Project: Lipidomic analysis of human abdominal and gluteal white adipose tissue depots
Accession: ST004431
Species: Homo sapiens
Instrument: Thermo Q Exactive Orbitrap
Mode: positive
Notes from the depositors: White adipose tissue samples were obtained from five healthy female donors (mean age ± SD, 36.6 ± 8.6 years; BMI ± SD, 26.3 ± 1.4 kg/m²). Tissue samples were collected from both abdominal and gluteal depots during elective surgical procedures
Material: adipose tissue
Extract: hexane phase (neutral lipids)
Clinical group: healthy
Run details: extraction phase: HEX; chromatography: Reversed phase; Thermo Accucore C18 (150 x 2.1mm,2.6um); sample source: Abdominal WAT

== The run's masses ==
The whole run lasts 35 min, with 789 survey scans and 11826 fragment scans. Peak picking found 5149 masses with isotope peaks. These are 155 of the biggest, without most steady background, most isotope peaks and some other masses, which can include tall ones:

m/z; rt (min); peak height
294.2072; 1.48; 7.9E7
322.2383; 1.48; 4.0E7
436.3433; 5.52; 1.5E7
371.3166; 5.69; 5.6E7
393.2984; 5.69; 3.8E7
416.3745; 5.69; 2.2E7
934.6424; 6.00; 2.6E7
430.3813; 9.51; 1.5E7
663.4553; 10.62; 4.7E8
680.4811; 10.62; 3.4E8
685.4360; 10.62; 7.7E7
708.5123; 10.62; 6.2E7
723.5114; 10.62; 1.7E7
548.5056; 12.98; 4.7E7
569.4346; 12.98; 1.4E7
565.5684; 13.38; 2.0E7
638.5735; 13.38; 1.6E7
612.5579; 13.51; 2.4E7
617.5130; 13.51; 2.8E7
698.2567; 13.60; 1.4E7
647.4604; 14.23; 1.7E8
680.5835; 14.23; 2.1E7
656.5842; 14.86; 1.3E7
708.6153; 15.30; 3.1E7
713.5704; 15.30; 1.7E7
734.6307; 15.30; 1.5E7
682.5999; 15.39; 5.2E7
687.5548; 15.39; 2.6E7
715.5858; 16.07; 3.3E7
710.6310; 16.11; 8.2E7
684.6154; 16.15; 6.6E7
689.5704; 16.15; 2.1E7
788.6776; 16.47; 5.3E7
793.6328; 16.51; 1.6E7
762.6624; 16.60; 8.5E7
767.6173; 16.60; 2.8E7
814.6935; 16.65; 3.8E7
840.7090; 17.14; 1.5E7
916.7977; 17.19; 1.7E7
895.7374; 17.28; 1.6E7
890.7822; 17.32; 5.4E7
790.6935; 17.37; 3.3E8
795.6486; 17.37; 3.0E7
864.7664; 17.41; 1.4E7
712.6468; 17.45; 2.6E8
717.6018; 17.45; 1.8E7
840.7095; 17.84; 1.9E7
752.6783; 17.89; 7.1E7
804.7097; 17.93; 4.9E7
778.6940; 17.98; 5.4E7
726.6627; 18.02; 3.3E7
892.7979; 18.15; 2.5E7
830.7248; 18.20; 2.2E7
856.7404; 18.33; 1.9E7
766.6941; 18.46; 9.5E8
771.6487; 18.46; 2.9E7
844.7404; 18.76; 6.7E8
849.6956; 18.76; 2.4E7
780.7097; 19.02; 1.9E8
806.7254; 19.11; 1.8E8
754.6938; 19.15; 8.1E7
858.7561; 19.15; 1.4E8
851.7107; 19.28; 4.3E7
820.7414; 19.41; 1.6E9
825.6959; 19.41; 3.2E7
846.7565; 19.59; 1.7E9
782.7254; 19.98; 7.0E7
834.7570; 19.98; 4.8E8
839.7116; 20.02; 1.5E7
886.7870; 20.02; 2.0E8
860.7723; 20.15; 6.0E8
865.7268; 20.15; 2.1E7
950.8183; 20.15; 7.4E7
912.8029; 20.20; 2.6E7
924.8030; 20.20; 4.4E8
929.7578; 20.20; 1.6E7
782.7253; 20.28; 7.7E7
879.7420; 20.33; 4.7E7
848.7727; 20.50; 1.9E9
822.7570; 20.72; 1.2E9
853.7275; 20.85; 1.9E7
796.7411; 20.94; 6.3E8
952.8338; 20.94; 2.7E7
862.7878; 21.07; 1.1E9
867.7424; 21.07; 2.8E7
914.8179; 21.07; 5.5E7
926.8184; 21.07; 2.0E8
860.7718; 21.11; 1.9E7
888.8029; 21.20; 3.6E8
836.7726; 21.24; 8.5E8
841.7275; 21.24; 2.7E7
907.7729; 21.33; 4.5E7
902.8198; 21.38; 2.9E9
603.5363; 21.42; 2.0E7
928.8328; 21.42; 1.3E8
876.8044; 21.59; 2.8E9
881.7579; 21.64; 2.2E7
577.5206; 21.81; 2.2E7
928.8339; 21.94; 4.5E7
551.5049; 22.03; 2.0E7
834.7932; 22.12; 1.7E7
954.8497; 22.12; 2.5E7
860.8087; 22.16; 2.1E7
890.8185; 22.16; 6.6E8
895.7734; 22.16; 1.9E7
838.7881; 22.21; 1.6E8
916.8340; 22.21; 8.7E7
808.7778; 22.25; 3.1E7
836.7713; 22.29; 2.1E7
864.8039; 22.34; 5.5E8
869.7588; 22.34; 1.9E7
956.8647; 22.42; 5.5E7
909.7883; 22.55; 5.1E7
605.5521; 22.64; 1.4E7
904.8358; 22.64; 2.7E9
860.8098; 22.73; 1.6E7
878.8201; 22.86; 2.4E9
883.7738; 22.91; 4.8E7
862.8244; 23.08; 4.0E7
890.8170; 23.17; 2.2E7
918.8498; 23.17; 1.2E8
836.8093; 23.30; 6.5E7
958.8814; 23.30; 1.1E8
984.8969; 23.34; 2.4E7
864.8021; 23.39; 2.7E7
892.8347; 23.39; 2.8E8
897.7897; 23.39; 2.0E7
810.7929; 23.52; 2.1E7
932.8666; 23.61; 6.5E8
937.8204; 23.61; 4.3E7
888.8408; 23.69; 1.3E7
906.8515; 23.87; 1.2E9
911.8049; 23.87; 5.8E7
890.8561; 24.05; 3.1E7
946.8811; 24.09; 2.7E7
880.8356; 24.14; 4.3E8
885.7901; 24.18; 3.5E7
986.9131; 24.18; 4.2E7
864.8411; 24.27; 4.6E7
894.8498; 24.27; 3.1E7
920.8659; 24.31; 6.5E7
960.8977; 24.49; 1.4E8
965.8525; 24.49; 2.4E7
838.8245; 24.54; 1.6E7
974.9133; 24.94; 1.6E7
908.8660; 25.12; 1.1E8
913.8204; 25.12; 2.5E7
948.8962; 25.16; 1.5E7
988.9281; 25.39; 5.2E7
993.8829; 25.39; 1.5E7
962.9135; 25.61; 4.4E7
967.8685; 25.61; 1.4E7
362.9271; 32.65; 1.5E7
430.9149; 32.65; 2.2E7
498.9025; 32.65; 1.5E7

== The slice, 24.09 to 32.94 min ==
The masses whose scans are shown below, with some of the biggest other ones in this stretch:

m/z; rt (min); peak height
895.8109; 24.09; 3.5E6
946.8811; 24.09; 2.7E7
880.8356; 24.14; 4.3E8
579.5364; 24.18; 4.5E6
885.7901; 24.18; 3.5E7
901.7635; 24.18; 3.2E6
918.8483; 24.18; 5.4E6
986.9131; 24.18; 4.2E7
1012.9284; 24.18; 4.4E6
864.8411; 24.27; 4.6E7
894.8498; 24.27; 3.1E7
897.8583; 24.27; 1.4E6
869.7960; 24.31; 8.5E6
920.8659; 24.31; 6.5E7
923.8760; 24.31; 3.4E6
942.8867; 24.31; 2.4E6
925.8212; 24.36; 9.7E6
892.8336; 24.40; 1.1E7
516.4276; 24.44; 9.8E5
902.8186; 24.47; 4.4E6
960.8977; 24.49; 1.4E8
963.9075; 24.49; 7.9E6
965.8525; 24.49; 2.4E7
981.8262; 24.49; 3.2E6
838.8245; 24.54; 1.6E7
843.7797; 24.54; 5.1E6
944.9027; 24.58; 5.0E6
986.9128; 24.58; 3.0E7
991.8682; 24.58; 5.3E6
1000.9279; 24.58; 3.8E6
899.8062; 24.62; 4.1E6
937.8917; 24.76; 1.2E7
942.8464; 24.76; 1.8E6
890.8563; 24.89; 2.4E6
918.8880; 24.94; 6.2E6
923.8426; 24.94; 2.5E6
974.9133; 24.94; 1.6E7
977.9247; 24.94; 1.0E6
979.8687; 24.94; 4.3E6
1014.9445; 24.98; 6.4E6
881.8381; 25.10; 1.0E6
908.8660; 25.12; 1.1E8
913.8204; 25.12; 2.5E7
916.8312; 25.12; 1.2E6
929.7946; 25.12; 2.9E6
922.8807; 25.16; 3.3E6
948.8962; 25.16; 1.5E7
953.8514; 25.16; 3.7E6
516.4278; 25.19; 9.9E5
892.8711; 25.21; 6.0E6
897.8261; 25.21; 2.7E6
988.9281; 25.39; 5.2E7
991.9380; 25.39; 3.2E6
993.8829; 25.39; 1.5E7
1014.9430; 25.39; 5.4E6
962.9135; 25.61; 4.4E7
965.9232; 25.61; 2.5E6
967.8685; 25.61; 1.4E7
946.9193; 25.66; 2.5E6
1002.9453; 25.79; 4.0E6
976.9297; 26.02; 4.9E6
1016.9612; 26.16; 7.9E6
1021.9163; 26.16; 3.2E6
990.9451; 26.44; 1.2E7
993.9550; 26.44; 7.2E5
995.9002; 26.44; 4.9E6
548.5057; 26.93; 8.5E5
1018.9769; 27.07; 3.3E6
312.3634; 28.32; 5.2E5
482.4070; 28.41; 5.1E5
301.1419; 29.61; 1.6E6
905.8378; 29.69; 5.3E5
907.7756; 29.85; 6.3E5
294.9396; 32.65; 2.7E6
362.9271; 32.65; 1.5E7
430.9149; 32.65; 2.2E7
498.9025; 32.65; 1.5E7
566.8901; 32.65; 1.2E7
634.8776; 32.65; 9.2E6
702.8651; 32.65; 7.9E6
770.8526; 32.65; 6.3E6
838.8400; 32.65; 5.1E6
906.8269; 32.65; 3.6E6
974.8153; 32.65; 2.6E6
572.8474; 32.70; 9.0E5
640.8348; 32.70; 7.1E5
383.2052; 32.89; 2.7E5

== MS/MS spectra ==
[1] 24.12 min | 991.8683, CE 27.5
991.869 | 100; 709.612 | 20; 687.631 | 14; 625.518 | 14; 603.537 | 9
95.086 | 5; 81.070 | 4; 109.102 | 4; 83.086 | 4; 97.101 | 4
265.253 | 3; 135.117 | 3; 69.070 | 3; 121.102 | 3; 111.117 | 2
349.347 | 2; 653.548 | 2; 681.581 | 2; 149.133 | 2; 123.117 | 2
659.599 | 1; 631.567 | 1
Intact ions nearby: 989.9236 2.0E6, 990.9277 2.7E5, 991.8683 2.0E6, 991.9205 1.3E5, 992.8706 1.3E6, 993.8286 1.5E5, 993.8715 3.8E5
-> Best ion formula, uncertain: C63H116NaO6+.
Peak assignments:
- 991.869 = precursor
- 709.612 = C45H82NaO4+
- 681.581 = C43H78NaO4+
- 631.567 = C39H76NaO4+
- 625.518 = C39H70NaO4+
- 349.347 = C24H45O+
- 265.253 = C18H33O+
- 111.117 = C8H15+
- 109.102 = C8H13+
- 97.101 = C7H13+
- 95.086 = C7H11+
- 83.086 = C6H11+
- 81.070 = C6H9+
- 69.070 = C5H9+

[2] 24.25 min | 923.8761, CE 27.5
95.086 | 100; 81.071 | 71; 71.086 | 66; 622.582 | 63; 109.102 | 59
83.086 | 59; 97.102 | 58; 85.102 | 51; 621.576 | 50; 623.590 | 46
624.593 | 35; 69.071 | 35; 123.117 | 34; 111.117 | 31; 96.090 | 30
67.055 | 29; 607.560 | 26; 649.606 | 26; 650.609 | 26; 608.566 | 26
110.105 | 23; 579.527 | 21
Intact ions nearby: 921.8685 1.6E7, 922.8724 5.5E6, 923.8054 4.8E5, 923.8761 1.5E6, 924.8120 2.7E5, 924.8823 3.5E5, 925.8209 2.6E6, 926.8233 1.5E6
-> Ion formula C57H115N2O6+; adduct and structure open. Another ion of the same compound would help confirm this.
Peak assignments:
- 622.582 = C39H76NO4+
- 608.566 = C38H74NO4+
- 111.117 = C8H15+
- 109.102 = C8H13+
- 97.102 = C7H13+
- 95.086 = C7H11+
- 85.102 = C6H13+
- 83.086 = C6H11+
- 81.071 = C6H9+
- 71.086 = C5H11+
- 69.071 = C5H9+
- 67.055 = C5H7+

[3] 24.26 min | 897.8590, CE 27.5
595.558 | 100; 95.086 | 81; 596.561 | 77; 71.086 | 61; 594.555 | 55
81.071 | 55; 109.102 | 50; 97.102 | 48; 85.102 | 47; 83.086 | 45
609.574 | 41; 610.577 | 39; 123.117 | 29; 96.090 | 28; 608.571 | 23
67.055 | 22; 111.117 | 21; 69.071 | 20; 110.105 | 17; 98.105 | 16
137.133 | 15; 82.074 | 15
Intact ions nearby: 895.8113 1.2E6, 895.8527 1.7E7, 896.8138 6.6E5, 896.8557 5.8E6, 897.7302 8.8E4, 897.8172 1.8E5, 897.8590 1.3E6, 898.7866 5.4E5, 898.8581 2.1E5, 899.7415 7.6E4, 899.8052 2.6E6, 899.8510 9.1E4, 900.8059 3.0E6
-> Ion formula C55H113N2O6+; adduct and structure open. Another ion of the same compound would help confirm this.
Peak assignments:
- 111.117 = C8H15+
- 109.102 = C8H13+
- 97.102 = C7H13+
- 95.086 = C7H11+
- 85.102 = C6H13+
- 83.086 = C6H11+
- 81.071 = C6H9+
- 71.086 = C5H11+
- 69.071 = C5H9+
- 67.055 = C5H7+

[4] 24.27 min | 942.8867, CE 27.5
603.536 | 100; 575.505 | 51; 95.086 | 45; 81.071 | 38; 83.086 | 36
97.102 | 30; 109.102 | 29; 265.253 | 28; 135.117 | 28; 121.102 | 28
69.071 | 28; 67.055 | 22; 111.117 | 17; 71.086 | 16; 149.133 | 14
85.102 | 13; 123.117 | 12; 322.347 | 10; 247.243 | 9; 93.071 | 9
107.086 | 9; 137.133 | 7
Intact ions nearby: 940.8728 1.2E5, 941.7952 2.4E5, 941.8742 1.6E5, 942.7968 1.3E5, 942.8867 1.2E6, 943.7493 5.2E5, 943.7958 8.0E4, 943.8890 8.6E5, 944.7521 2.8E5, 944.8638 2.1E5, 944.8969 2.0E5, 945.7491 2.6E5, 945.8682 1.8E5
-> Ion formula C61H116NO5+; adduct and structure open. Another ion of the same compound would help confirm this.
Peak assignments:
- 603.536 = C39H71O4+
- 575.505 = C37H67O4+
- 247.243 = C18H31+
- 111.117 = C8H15+
- 109.102 = C8H13+
- 107.086 = C8H11+
- 97.102 = C7H13+
- 95.086 = C7H11+
- 93.071 = C7H9+
- 85.102 = C6H13+
- 83.086 = C6H11+
- 81.071 = C6H9+
- 71.086 = C5H11+
- 69.071 = C5H9+
- 67.055 = C5H7+

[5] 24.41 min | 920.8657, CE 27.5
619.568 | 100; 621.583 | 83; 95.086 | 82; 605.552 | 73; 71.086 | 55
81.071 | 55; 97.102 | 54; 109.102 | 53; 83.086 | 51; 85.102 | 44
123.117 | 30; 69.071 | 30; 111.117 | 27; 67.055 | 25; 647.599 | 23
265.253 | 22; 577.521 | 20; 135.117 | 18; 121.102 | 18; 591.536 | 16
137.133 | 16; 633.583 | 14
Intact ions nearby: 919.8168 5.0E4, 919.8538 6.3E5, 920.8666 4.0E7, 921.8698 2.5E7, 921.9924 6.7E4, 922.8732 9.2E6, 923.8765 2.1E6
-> [M+NH4]+ of TG 55:1, C58H110O6 (rule-based lipid annotation).
Peak assignments:
- 621.583 = C40H77O4+
- 619.568 = C40H75O4+
- 605.552 = C39H73O4+
- 577.521 = C37H69O4+
- 265.253 = C18H33O+
- 111.117 = C8H15+
- 109.102 = C8H13+
- 97.102 = C7H13+
- 95.086 = C7H11+
- 85.102 = C6H13+
- 83.086 = C6H11+
- 81.071 = C6H9+
- 71.086 = C5H11+
- 69.071 = C5H9+
- 67.055 = C5H7+

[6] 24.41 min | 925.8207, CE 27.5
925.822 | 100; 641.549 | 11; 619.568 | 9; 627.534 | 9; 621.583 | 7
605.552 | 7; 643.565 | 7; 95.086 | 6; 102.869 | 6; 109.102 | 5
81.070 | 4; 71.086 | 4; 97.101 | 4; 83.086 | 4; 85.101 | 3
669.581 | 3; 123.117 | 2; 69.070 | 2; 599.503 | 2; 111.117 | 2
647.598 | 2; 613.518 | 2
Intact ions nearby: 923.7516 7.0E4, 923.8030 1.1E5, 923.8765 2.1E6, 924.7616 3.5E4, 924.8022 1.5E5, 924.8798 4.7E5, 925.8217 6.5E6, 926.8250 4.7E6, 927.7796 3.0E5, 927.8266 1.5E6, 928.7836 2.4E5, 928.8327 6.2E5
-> Elutes with scan 5, and together they fit one molecule, C58H110O6, as [M+NH4]+ there and [M+Na]+ here. The ion is then C58H110NaO6+.
Peak assignments:
- 925.822 = precursor
- 647.598 = C40H80NaO4+
- 643.565 = C40H76NaO4+
- 641.549 = C40H74NaO4+
- 613.518 = C38H70NaO4+
- 599.503 = C37H68NaO4+
- 111.117 = C8H15+
- 109.102 = C8H13+
- 97.101 = C7H13+
- 95.086 = C7H11+
- 85.101 = C6H13+
- 83.086 = C6H11+
- 81.070 = C6H9+
- 71.086 = C5H11+
- 69.070 = C5H9+

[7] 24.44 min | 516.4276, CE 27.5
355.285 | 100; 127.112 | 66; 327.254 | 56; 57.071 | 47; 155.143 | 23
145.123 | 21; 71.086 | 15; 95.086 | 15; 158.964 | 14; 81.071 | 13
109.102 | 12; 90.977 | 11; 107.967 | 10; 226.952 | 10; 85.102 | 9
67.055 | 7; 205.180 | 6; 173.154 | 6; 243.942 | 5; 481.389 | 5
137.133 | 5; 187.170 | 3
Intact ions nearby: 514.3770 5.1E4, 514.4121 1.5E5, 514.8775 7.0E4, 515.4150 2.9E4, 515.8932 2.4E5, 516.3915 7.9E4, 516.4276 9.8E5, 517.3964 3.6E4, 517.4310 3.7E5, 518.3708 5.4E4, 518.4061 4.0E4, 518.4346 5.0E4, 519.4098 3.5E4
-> Ion formula C29H58NO6+; adduct and structure open. Likely class: Glycerolipids.
Peak assignments:
- 205.180 = C11H25O3+
- 173.154 = C10H21O2+
- 155.143 = C10H19O+
- 145.123 = C8H17O2+
- 127.112 = C8H15O+
- 109.102 = C8H13+
- 95.086 = C7H11+
- 85.102 = C6H13+
- 81.071 = C6H9+
- 71.086 = C5H11+
- 67.055 = C5H7+
- 57.071 = C4H9+

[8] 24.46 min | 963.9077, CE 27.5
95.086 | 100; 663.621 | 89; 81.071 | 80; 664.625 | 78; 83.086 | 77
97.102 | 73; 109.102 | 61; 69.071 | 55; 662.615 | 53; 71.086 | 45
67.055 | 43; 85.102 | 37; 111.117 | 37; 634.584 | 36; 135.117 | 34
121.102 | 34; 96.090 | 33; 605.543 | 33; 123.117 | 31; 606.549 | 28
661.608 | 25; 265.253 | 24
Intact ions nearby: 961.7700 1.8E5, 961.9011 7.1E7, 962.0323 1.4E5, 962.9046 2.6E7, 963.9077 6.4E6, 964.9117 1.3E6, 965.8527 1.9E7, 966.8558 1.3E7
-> Ion formula C60H119N2O6+; adduct and structure open. Another ion of the same compound would help confirm this.
Peak assignments:
- 606.549 = C38H72NO4+
- 111.117 = C8H15+
- 109.102 = C8H13+
- 97.102 = C7H13+
- 95.086 = C7H11+
- 85.102 = C6H13+
- 83.086 = C6H11+
- 81.071 = C6H9+
- 71.086 = C5H11+
- 69.071 = C5H9+
- 67.055 = C5H7+

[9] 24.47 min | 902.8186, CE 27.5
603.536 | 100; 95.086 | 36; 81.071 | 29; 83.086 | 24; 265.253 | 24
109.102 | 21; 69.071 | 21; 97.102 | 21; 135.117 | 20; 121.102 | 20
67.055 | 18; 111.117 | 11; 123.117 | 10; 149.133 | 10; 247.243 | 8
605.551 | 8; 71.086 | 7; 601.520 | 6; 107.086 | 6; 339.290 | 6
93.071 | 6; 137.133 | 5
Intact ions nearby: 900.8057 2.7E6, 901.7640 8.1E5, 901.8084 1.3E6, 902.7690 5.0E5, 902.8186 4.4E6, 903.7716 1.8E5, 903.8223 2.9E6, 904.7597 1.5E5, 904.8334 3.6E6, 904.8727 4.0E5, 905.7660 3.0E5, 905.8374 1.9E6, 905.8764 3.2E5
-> Ion C57H108NO6+, likely [M+NH4]+ of C57H104O6; structure open.
Peak assignments:
- 603.536 = C39H71O4+
- 601.520 = C39H69O4+
- 265.253 = C18H33O+
- 247.243 = C18H31+
- 111.117 = C8H15+
- 109.102 = C8H13+
- 107.086 = C8H11+
- 97.102 = C7H13+
- 95.086 = C7H11+
- 93.071 = C7H9+
- 83.086 = C6H11+
- 81.071 = C6H9+
- 71.086 = C5H11+
- 69.071 = C5H9+
- 67.055 = C5H7+

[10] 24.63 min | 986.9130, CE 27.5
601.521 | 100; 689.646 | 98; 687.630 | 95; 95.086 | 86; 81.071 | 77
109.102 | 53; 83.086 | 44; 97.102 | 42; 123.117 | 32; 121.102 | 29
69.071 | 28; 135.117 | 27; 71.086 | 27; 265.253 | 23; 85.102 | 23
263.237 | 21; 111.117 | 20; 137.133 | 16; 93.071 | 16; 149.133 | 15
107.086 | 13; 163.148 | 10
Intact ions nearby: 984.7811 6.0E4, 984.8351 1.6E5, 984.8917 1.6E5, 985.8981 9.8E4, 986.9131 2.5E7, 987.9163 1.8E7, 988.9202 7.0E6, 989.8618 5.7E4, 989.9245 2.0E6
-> Lipid: TG 60:3 (C63H116O6, [M+NH4]+).
Peak assignments:
- 601.521 = C39H69O4+
- 263.237 = C18H31O+
- 163.148 = C12H19+
- 111.117 = C8H15+
- 109.102 = C8H13+
- 107.086 = C8H11+
- 97.102 = C7H13+
- 95.086 = C7H11+
- 93.071 = C7H9+
- 85.102 = C6H13+
- 83.086 = C6H11+
- 81.071 = C6H9+
- 71.086 = C5H11+
- 69.071 = C5H9+

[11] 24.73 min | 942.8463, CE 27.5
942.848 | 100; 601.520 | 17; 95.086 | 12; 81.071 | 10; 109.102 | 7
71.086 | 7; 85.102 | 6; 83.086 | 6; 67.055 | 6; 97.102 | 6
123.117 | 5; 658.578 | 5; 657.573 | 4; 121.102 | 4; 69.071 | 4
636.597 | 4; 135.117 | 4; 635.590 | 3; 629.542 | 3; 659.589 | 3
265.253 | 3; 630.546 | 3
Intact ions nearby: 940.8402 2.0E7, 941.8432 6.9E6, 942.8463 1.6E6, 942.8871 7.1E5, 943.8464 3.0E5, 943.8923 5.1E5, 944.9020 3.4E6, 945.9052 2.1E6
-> Ion formula C58H113NNaO6+; adduct and structure open. Another ion of the same compound would help confirm this.
Peak assignments:
- 942.848 = precursor
- 658.578 = C40H77NNaO4+
- 636.597 = C40H78NO4+
- 630.546 = C38H73NNaO4+
- 601.520 = C37H70NaO4+
- 265.253 = C18H33O+
- 109.102 = C8H13+
- 97.102 = C7H13+
- 95.086 = C7H11+
- 85.102 = C6H13+
- 83.086 = C6H11+
- 81.071 = C6H9+
- 71.086 = C5H11+
- 69.071 = C5H9+
- 67.055 = C5H7+

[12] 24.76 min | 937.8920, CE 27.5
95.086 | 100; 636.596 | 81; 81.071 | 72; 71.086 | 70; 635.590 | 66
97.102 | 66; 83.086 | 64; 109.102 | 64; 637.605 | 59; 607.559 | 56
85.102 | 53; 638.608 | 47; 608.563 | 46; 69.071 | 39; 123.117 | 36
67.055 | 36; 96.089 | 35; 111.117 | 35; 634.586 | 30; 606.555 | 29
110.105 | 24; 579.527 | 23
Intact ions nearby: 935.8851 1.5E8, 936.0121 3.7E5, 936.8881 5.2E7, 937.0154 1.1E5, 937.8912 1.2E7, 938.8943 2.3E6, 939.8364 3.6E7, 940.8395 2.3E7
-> Ion formula C58H117N2O6+; adduct and structure open. Another ion of the same compound would help confirm this.
Peak assignments:
- 636.596 = C40H78NO4+
- 608.563 = C38H74NO4+
- 111.117 = C8H15+
- 109.102 = C8H13+
- 97.102 = C7H13+
- 95.086 = C7H11+
- 85.102 = C6H13+
- 83.086 = C6H11+
- 81.071 = C6H9+
- 71.086 = C5H11+
- 69.071 = C5H9+
- 67.055 = C5H7+

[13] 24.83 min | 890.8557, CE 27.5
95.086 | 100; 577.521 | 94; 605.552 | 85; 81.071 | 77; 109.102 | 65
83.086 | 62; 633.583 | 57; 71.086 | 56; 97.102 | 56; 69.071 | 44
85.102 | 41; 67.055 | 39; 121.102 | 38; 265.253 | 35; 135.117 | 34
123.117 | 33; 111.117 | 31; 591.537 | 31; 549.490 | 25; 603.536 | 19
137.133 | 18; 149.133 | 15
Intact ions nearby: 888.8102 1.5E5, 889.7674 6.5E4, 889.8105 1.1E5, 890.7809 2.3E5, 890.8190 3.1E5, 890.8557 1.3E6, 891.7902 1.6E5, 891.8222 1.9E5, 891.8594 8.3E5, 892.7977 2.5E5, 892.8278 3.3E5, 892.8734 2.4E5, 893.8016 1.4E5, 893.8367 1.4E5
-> Ion formula C57H112NO5+; adduct and structure open. Another ion of the same compound would help confirm this.
Peak assignments:
- 633.583 = C41H77O4+
- 605.552 = C39H73O4+
- 591.537 = C38H71O4+
- 577.521 = C37H69O4+
- 549.490 = C35H65O4+
- 265.253 = C18H33O+
- 111.117 = C8H15+
- 109.102 = C8H13+
- 97.102 = C7H13+
- 95.086 = C7H11+
- 85.102 = C6H13+
- 83.086 = C6H11+
- 81.071 = C6H9+
- 71.086 = C5H11+
- 69.071 = C5H9+
- 67.055 = C5H7+

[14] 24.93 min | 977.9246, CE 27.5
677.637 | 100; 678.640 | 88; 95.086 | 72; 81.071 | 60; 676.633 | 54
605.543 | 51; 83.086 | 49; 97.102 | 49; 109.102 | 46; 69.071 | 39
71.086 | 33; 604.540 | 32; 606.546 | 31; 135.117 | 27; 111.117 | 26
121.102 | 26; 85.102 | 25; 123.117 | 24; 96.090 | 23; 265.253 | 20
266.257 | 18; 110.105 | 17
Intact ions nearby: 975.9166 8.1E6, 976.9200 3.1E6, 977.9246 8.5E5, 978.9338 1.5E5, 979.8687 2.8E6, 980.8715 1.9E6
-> Ion formula C61H121N2O6+; adduct and structure open. Another ion of the same compound would help confirm this.
Peak assignments:
- 265.253 = C18H33O+
- 111.117 = C8H15+
- 109.102 = C8H13+
- 97.102 = C7H13+
- 95.086 = C7H11+
- 85.102 = C6H13+
- 83.086 = C6H11+
- 81.071 = C6H9+
- 71.086 = C5H11+
- 69.071 = C5H9+

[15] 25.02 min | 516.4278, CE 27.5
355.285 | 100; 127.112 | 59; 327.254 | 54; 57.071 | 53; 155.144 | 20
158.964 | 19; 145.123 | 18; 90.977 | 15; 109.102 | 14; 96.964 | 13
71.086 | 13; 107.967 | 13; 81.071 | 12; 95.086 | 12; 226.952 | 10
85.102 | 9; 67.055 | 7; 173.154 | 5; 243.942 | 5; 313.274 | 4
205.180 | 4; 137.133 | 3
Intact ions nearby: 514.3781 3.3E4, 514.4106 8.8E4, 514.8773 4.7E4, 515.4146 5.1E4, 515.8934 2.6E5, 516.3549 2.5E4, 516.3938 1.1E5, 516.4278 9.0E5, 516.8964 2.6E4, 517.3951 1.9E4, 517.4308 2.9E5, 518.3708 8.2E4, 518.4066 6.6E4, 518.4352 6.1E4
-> Ion formula C29H58NO6+; adduct and structure open.

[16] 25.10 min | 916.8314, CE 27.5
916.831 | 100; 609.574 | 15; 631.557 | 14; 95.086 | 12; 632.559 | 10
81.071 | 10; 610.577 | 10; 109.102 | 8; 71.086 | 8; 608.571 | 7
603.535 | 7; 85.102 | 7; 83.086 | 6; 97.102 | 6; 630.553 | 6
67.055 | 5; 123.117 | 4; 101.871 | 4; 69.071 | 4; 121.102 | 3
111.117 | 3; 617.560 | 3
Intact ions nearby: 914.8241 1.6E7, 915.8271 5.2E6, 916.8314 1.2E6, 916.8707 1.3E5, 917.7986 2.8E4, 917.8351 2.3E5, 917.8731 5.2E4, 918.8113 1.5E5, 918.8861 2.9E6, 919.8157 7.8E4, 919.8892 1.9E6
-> Ion formula C56H111NNaO6+; adduct and structure open. Another ion of the same compound would help confirm this.
Peak assignments:
- 916.831 = precursor
- 603.535 = C37H72NaO4+
- 111.117 = C8H15+
- 109.102 = C8H13+
- 97.102 = C7H13+
- 95.086 = C7H11+
- 85.102 = C6H13+
- 83.086 = C6H11+
- 81.071 = C6H9+
- 71.086 = C5H11+
- 69.071 = C5H9+
- 67.055 = C5H7+

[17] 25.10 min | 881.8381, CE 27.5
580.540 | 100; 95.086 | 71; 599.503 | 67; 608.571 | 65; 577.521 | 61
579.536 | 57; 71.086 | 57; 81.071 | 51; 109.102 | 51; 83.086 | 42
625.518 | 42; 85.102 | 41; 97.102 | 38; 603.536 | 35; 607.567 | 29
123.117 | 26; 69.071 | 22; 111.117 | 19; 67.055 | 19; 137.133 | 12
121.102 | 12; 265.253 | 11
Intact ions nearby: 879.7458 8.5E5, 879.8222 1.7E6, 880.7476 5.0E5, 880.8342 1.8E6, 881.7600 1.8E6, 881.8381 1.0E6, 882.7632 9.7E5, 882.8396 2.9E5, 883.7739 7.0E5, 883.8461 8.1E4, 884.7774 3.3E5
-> Ion formula C55H110NO6+; adduct and structure open. Likely class: Glycerolipids. The selected precursor is its M+1 isotope peak. The spectrum may be mixed.

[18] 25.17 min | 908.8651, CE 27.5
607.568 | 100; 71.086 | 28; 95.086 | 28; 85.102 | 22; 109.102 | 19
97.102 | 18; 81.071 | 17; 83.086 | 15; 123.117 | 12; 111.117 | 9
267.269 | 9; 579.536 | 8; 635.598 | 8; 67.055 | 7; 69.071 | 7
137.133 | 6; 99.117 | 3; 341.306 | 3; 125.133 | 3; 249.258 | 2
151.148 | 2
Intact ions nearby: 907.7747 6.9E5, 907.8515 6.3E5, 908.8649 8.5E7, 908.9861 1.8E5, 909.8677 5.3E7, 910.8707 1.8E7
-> Lipid: TG 54:0 (C57H110O6, [M+NH4]+). Sum composition; the individual chains are not resolved.
Peak assignments:
- 607.568 = C39H75O4+
- 111.117 = C8H15+
- 109.102 = C8H13+
- 97.102 = C7H13+
- 95.086 = C7H11+
- 85.102 = C6H13+
- 83.086 = C6H11+
- 81.071 = C6H9+
- 71.086 = C5H11+
- 69.071 = C5H9+
- 67.055 = C5H7+

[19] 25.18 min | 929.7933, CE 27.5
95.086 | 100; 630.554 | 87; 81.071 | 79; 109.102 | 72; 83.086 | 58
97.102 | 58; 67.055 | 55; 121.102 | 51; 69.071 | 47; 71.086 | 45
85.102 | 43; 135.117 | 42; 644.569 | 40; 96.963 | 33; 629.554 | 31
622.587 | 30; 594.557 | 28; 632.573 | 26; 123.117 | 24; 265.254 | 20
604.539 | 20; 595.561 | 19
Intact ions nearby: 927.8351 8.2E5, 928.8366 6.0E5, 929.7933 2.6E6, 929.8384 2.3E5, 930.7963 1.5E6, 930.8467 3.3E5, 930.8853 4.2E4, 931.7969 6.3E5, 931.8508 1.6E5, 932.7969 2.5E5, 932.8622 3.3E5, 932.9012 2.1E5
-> Elutes with scan 18, and the two masses fit one molecule, C57H110O6, as [M+NH4]+ there and [M+K]+ here. So this ion is probably C57H110KO6+.
Peak assignments:
- 595.561 = C40H76K+
- 265.254 = C18H33O+
- 109.102 = C8H13+
- 97.102 = C7H13+
- 95.086 = C7H11+
- 85.102 = C6H13+
- 83.086 = C6H11+
- 81.071 = C6H9+
- 71.086 = C5H11+
- 69.071 = C5H9+
- 67.055 = C5H7+

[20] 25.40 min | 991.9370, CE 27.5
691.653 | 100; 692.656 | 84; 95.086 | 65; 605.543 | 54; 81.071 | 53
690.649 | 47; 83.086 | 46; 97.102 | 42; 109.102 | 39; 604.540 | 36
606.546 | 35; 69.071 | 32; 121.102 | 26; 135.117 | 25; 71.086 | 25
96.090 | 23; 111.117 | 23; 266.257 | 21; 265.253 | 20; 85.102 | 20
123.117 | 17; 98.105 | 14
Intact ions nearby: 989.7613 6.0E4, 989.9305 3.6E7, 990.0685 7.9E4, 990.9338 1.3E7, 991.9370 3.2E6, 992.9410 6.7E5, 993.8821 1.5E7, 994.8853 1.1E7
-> Ion formula C62H123N2O6+; adduct and structure open. Another ion of the same compound would help confirm this.
Peak assignments:
- 605.543 = C38H71NO4+•
- 265.253 = C18H33O+
- 111.117 = C8H15+
- 109.102 = C8H13+
- 97.102 = C7H13+
- 95.086 = C7H11+
- 85.102 = C6H13+
- 83.086 = C6H11+
- 81.071 = C6H9+
- 71.086 = C5H11+
- 69.071 = C5H9+

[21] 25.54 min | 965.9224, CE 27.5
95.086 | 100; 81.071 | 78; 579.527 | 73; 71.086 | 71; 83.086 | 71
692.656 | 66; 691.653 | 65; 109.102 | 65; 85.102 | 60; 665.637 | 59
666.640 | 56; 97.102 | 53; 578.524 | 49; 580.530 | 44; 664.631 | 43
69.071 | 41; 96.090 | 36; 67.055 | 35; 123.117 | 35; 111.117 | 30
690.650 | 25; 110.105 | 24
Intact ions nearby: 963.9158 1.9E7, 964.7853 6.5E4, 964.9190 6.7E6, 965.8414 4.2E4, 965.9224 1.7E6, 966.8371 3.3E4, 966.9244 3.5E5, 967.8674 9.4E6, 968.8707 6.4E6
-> Ion formula C60H121N2O6+; adduct and structure open. Another ion of the same compound would help confirm this.
Peak assignments:
- 111.117 = C8H15+
- 109.102 = C8H13+
- 97.102 = C7H13+
- 95.086 = C7H11+
- 85.102 = C6H13+
- 83.086 = C6H11+
- 81.071 = C6H9+
- 71.086 = C5H11+
- 69.071 = C5H9+
- 67.055 = C5H7+

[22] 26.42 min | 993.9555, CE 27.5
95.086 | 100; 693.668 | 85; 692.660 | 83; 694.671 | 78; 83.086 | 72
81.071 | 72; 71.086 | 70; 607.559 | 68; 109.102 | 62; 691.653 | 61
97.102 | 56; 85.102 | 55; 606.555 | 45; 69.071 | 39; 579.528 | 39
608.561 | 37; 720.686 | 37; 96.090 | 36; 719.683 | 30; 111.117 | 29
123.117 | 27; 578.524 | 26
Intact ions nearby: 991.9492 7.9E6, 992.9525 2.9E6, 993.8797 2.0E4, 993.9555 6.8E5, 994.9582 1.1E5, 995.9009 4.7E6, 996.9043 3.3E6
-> Ion formula C62H125N2O6+; adduct and structure open. Another ion of the same compound would help confirm this.
Peak assignments:
- 692.660 = C44H86NO4+
- 111.117 = C8H15+
- 109.102 = C8H13+
- 97.102 = C7H13+
- 95.086 = C7H11+
- 85.102 = C6H13+
- 83.086 = C6H11+
- 81.071 = C6H9+
- 71.086 = C5H11+
- 69.071 = C5H9+

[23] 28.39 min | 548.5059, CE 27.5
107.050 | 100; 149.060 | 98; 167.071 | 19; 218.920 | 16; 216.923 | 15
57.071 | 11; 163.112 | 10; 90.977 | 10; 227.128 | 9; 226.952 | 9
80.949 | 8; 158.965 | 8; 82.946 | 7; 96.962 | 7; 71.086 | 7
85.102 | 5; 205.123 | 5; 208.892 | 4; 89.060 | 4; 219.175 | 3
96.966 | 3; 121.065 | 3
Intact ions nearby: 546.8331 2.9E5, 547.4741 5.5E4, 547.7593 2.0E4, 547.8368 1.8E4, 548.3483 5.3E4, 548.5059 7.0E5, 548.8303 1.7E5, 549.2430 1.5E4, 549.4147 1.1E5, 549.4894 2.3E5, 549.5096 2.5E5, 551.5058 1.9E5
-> Likely Irganox 1076, CCCCCCCCCCCCCCCCCCOC(=O)CCc1cc(C(C)(C)C)c(O)c(C(C)(C)C)c1 or a close isomer (C35H62O3, [M+NH4]+).
Peak assignments:
- 205.123 = C13H17O2+
- 167.071 = C9H11O3+
- 163.112 = C11H15O+
- 149.060 = C9H9O2+
- 107.050 = C7H7O+
- 85.102 = C6H13+
- 71.086 = C5H11+
- 57.071 = C4H9+

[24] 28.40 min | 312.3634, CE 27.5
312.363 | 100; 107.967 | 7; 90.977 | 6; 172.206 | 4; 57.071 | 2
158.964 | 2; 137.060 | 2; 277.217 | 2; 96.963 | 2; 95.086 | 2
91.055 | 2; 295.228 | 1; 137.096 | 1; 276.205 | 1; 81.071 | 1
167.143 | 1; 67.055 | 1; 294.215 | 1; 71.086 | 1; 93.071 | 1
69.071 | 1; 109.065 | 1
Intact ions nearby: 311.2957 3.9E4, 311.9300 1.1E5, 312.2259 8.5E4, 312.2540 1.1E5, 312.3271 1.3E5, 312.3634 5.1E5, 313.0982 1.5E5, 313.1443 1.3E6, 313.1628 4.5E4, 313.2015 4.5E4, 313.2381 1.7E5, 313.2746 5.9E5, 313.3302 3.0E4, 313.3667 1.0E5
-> Best ion formula, uncertain: C21H46N+. This spectrum alone may not be enough to confirm it. The spectrum may be mixed.

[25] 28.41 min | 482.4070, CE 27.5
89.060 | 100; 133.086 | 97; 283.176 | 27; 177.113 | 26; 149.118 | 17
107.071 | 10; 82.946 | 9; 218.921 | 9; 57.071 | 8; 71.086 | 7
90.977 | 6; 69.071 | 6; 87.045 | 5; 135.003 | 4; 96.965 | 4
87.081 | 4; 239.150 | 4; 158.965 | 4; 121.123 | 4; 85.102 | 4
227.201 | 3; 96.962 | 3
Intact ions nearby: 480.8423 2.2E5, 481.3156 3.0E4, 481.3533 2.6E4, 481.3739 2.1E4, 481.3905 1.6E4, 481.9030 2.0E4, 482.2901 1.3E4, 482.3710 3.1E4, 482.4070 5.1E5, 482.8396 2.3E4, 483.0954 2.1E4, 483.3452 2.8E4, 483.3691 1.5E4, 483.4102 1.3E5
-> Ion C25H56NO7+, likely [M+NH4]+ of C25H52O7; structure open. Likely class: Organooxygen compounds.
Peak assignments:
- 283.176 = C12H27O7+ (loss of C13H29N)
- 107.071 = C4H11O3+
- 87.081 = C5H11O+
- 87.045 = C4H7O2+
- 71.086 = C5H11+
- 69.071 = C5H9+
- 57.071 = C4H9+
Candidates for C25H52O7 [M+NH4]+, with the chance of each:
- CCCCCCCCCCCCCOCCOCCOCCOCCOCCOCCO (24%)
- CCCCCCCCCCCC(C)OCCOCCOCCOCCOCCOCCO (in silico) (8%)
- none of these (68%)

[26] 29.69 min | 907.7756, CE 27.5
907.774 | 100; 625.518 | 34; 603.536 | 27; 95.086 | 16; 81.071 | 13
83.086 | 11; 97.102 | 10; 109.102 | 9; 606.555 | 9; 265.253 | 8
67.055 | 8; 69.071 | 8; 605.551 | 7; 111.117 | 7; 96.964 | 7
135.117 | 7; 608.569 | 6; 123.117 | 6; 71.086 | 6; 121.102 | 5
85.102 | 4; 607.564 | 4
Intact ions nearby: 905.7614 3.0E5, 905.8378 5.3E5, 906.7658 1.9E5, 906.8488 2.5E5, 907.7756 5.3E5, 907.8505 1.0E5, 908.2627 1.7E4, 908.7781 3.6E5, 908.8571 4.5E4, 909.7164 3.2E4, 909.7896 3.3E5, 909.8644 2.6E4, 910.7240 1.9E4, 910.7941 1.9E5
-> Ion C57H104NaO6+, likely [M+Na]+ of C57H104O6; structure open.
Peak assignments:
- 907.774 = precursor
- 625.518 = C39H70NaO4+
- 605.551 = C37H74NaO4+
- 265.253 = C18H33O+
- 111.117 = C8H15+
- 109.102 = C8H13+
- 97.102 = C7H13+
- 95.086 = C7H11+
- 85.102 = C6H13+
- 83.086 = C6H11+
- 81.071 = C6H9+
- 71.086 = C5H11+
- 69.071 = C5H9+
- 67.055 = C5H7+

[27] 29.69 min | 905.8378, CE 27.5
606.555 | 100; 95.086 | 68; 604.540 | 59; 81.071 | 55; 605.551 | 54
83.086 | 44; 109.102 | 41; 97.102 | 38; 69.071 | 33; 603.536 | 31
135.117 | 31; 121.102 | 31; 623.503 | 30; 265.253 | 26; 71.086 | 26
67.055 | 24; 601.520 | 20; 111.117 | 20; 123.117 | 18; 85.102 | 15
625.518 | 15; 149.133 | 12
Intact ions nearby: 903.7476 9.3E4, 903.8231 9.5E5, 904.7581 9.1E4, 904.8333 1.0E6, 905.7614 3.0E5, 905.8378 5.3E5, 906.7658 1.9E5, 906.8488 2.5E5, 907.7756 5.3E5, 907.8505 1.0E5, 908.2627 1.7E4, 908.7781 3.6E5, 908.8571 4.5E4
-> Fragments with one fitting formula: 111.117 C8H15+, 109.102 C8H13+, 97.102 C7H13+, 95.086 C7H11+, 85.102 C6H13+, 83.086 C6H11+, 81.071 C6H9+, 71.086 C5H11+, 69.071 C5H9+, 67.055 C5H7+.

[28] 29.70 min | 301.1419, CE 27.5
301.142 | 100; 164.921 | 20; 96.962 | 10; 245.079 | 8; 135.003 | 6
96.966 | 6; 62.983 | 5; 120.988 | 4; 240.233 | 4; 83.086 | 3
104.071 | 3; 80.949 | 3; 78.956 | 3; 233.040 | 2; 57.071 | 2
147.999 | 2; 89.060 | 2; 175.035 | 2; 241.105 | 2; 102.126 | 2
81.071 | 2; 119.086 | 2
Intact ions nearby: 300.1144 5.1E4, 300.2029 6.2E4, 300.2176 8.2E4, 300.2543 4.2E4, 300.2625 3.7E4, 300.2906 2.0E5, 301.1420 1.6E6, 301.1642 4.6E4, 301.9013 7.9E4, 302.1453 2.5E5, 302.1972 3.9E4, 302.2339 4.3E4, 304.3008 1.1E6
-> Best ion formula, uncertain: C16H22NaO4+.

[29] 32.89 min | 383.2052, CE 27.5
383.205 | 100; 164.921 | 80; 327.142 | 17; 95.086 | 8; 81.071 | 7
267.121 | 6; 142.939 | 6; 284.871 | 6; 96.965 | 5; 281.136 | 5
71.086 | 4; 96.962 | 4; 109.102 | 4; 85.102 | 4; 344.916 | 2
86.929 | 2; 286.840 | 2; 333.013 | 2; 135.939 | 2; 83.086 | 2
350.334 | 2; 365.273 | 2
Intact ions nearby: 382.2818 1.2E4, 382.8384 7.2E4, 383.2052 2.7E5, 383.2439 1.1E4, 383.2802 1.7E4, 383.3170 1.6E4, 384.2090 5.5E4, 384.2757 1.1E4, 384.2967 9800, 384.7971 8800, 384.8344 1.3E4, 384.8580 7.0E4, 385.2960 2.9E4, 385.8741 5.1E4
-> Ion formula C18H32NaO7+; adduct and structure open.

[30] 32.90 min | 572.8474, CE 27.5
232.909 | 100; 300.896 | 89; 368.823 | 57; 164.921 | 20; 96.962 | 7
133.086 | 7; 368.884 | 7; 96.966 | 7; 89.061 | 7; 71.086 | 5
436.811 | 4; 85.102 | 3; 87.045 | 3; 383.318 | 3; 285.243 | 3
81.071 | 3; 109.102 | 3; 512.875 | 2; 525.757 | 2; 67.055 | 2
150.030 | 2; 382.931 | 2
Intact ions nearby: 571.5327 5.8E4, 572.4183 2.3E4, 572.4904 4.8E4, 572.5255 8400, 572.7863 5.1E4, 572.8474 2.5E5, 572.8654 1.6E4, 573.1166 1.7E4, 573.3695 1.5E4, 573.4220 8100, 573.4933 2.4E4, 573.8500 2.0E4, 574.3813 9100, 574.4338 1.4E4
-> Likely inorganic or metal-containing ion.

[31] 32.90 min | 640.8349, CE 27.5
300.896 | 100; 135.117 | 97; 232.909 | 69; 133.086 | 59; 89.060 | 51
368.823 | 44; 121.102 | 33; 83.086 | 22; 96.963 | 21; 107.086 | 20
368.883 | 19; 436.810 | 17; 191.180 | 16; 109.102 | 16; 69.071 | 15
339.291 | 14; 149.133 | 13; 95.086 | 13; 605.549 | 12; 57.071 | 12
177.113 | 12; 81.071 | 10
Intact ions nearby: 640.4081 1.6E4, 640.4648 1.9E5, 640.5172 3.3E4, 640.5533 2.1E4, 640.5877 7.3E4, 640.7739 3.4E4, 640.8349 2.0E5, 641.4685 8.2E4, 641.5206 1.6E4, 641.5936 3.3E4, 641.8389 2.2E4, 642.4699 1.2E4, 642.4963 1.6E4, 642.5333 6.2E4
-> Fragments with one fitting formula: 133.086 C6H13O3+, 109.102 C8H13+, 107.086 C8H11+, 95.086 C7H11+, 89.060 C4H9O2+, 83.086 C6H11+, 81.071 C6H9+, 69.071 C5H9+. Possible markers: 133.086 (polyethylene glycol unit), 89.060 (polyethylene glycol unit). The spectrum may be mixed.

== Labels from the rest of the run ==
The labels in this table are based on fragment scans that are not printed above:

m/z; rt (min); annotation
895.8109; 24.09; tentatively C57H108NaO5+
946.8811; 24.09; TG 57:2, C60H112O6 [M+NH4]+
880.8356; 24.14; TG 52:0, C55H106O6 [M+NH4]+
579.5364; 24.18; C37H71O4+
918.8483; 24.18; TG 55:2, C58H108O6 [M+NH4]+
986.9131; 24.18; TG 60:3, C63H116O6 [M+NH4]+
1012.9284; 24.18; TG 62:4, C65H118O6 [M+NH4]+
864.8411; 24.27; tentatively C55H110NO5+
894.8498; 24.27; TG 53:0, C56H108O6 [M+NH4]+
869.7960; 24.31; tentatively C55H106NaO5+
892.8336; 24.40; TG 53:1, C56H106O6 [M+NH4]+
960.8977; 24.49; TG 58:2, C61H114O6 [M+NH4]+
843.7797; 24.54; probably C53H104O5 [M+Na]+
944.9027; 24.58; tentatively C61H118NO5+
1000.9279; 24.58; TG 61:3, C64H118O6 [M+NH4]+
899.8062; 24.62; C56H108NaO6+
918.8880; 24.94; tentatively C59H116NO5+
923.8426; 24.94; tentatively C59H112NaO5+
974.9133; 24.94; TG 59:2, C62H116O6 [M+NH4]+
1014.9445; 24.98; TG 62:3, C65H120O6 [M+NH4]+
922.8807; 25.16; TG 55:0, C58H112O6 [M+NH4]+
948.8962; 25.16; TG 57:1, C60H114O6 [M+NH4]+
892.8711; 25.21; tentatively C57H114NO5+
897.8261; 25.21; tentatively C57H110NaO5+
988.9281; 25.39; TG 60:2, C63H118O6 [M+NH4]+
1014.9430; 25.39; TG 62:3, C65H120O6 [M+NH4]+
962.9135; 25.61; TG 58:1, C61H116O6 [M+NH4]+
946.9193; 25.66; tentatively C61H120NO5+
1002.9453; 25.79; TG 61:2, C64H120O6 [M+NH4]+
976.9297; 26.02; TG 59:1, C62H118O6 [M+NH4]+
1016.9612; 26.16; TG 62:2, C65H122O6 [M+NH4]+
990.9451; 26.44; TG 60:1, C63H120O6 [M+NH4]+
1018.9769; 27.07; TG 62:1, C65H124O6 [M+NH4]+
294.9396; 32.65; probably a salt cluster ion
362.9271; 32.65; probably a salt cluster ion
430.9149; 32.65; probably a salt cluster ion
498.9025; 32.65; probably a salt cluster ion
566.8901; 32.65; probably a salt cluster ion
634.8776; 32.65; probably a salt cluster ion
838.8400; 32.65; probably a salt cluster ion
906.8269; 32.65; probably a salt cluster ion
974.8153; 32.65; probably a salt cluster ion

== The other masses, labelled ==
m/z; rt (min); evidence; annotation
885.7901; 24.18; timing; probably [M+Na]+ of the molecule that gives 880.8356 (TG 52:0)
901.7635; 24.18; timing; probably [M+K]+ of the molecule that gives 880.8356 (TG 52:0)
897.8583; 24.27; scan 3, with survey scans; probably an isotope peak of 894.8498, and not the ion that its scan alone suggests
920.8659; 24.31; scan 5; TG 55:1, C58H110O6 [M+NH4]+
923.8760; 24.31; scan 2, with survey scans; probably an isotope peak of 920.8659, and not the ion that its scan alone suggests
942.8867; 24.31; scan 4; probably C61H116NO5+
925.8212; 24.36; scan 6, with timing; probably [M+Na]+ of the molecule that gives 920.8659 (TG 55:1)
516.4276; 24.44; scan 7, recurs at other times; C29H58NO6+ (perhaps background, or a peak's tail)
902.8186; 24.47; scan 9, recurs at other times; probably C57H104O6 [M+NH4]+ (perhaps background, or a peak's tail)
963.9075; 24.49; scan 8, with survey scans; probably an isotope peak of 960.8977, and not the ion that its scan alone suggests
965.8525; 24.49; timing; probably [M+Na]+ of the molecule that gives 960.8977 (TG 58:2)
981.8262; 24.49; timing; probably [M+K]+ of the molecule that gives 960.8977 (TG 58:2)
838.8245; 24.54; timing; probably [M+NH4]+ of the molecule that gives 843.7797 (C53H104O5)
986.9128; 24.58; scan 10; TG 60:3, C63H116O6 [M+NH4]+
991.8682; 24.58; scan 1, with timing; probably [M+Na]+ of the molecule that gives 986.9128 (TG 60:3)
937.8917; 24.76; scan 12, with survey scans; probably an isotope peak of 934.8829, and not the ion that its scan alone suggests
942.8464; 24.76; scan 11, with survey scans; probably an isotope peak of 939.8369, and not the ion that its scan alone suggests
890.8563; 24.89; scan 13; probably C57H112NO5+
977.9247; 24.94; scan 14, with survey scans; probably an isotope peak of 974.9133, and not the ion that its scan alone suggests
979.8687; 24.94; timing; probably [M+Na]+ of the molecule that gives 974.9133 (TG 59:2)
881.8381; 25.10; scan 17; perhaps an isotope peak of C55H110NO6+
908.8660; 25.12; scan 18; TG 54:0, C57H110O6 [M+NH4]+
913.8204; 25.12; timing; probably [M+Na]+ of the molecule that gives 908.8660 (TG 54:0)
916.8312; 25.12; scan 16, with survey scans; probably an isotope peak of 913.8204, and not the ion that its scan alone suggests
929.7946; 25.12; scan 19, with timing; probably [M+K]+ of the molecule that gives 908.8660 (TG 54:0)
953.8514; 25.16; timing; probably [M+Na]+ of the molecule that gives 948.8962 (TG 57:1)
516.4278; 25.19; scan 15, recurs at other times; probably C29H58NO6+ (perhaps background, or a peak's tail)
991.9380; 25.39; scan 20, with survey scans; probably an isotope peak of 988.9281, and not the ion that its scan alone suggests
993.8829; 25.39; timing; probably [M+Na]+ of the molecule that gives 988.9281 (TG 60:2)
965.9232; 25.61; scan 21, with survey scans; probably an isotope peak of 962.9135, and not the ion that its scan alone suggests
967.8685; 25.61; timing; probably [M+Na]+ of the molecule that gives 962.9135 (TG 58:1)
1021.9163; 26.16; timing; probably [M+Na]+ of the molecule that gives 1016.9612 (TG 62:2)
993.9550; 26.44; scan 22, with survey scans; probably an isotope peak of 990.9451, and not the ion that its scan alone suggests
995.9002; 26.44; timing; probably [M+Na]+ of the molecule that gives 990.9451 (TG 60:1)
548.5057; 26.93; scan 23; likely Irganox 1076 or an isomer, C35H62O3 [M+NH4]+, usually a lab contaminant
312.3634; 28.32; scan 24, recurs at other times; tentatively C21H46N+ (the spectrum may be mixed) (perhaps background, or a peak's tail)
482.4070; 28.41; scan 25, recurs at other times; probably C25H52O7 [M+NH4]+ (perhaps background, or a peak's tail)
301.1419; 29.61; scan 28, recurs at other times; tentatively C16H22NaO4+ (perhaps background, or a peak's tail)
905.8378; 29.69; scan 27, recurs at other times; unlabelled (perhaps background, or a peak's tail)
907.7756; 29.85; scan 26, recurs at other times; probably C57H104O6 [M+Na]+ (perhaps background, or a peak's tail)
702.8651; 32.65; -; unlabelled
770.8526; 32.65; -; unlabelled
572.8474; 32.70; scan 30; probably an inorganic or metal-containing ion
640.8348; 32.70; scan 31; unlabelled
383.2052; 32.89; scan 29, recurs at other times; probably C18H32NaO7+ (perhaps background, or a peak's tail)

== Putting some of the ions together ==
- At 24.14 min, 3 masses probably come from one molecule, TG 52:0 (C55H106O6): 880.8356 [M+NH4]+, 885.7901 [M+Na]+ and 901.7635 [M+K]+.
- At 24.31 min, 2 masses probably come from one molecule, TG 55:1 (C58H110O6): 920.8659 [M+NH4]+ and 925.8212 [M+Na]+.
- At 24.49 min, 3 masses probably come from one molecule, TG 58:2 (C61H114O6): 960.8977 [M+NH4]+, 965.8525 [M+Na]+ and 981.8262 [M+K]+.
- At 24.54 min, 2 masses probably come from one molecule, C53H104O5: 843.7797 [M+Na]+ and 838.8245 [M+NH4]+.
- At 24.58 min, 2 masses probably come from one molecule, TG 60:3 (C63H116O6): 986.9128 [M+NH4]+ and 991.8682 [M+Na]+.
- At 24.94 min, 2 masses probably come from one molecule, TG 59:2 (C62H116O6): 974.9133 [M+NH4]+ and 979.8687 [M+Na]+.
- At 25.12 min, 3 masses probably come from one molecule, TG 54:0 (C57H110O6): 908.8660 [M+NH4]+, 913.8204 [M+Na]+ and 929.7946 [M+K]+.
- At 25.16 min, 2 masses probably come from one molecule, TG 57:1 (C60H114O6): 948.8962 [M+NH4]+ and 953.8514 [M+Na]+.
- At 25.39 min, 2 masses probably come from one molecule, TG 60:2 (C63H118O6): 988.9281 [M+NH4]+ and 993.8829 [M+Na]+.
- At 25.61 min, 2 masses probably come from one molecule, TG 58:1 (C61H116O6): 962.9135 [M+NH4]+ and 967.8685 [M+Na]+.
- At 26.16 min, 2 masses probably come from one molecule, TG 62:2 (C65H122O6): 1016.9612 [M+NH4]+ and 1021.9163 [M+Na]+.
- At 26.44 min, 2 masses probably come from one molecule, TG 60:1 (C63H120O6): 990.9451 [M+NH4]+ and 995.9002 [M+Na]+.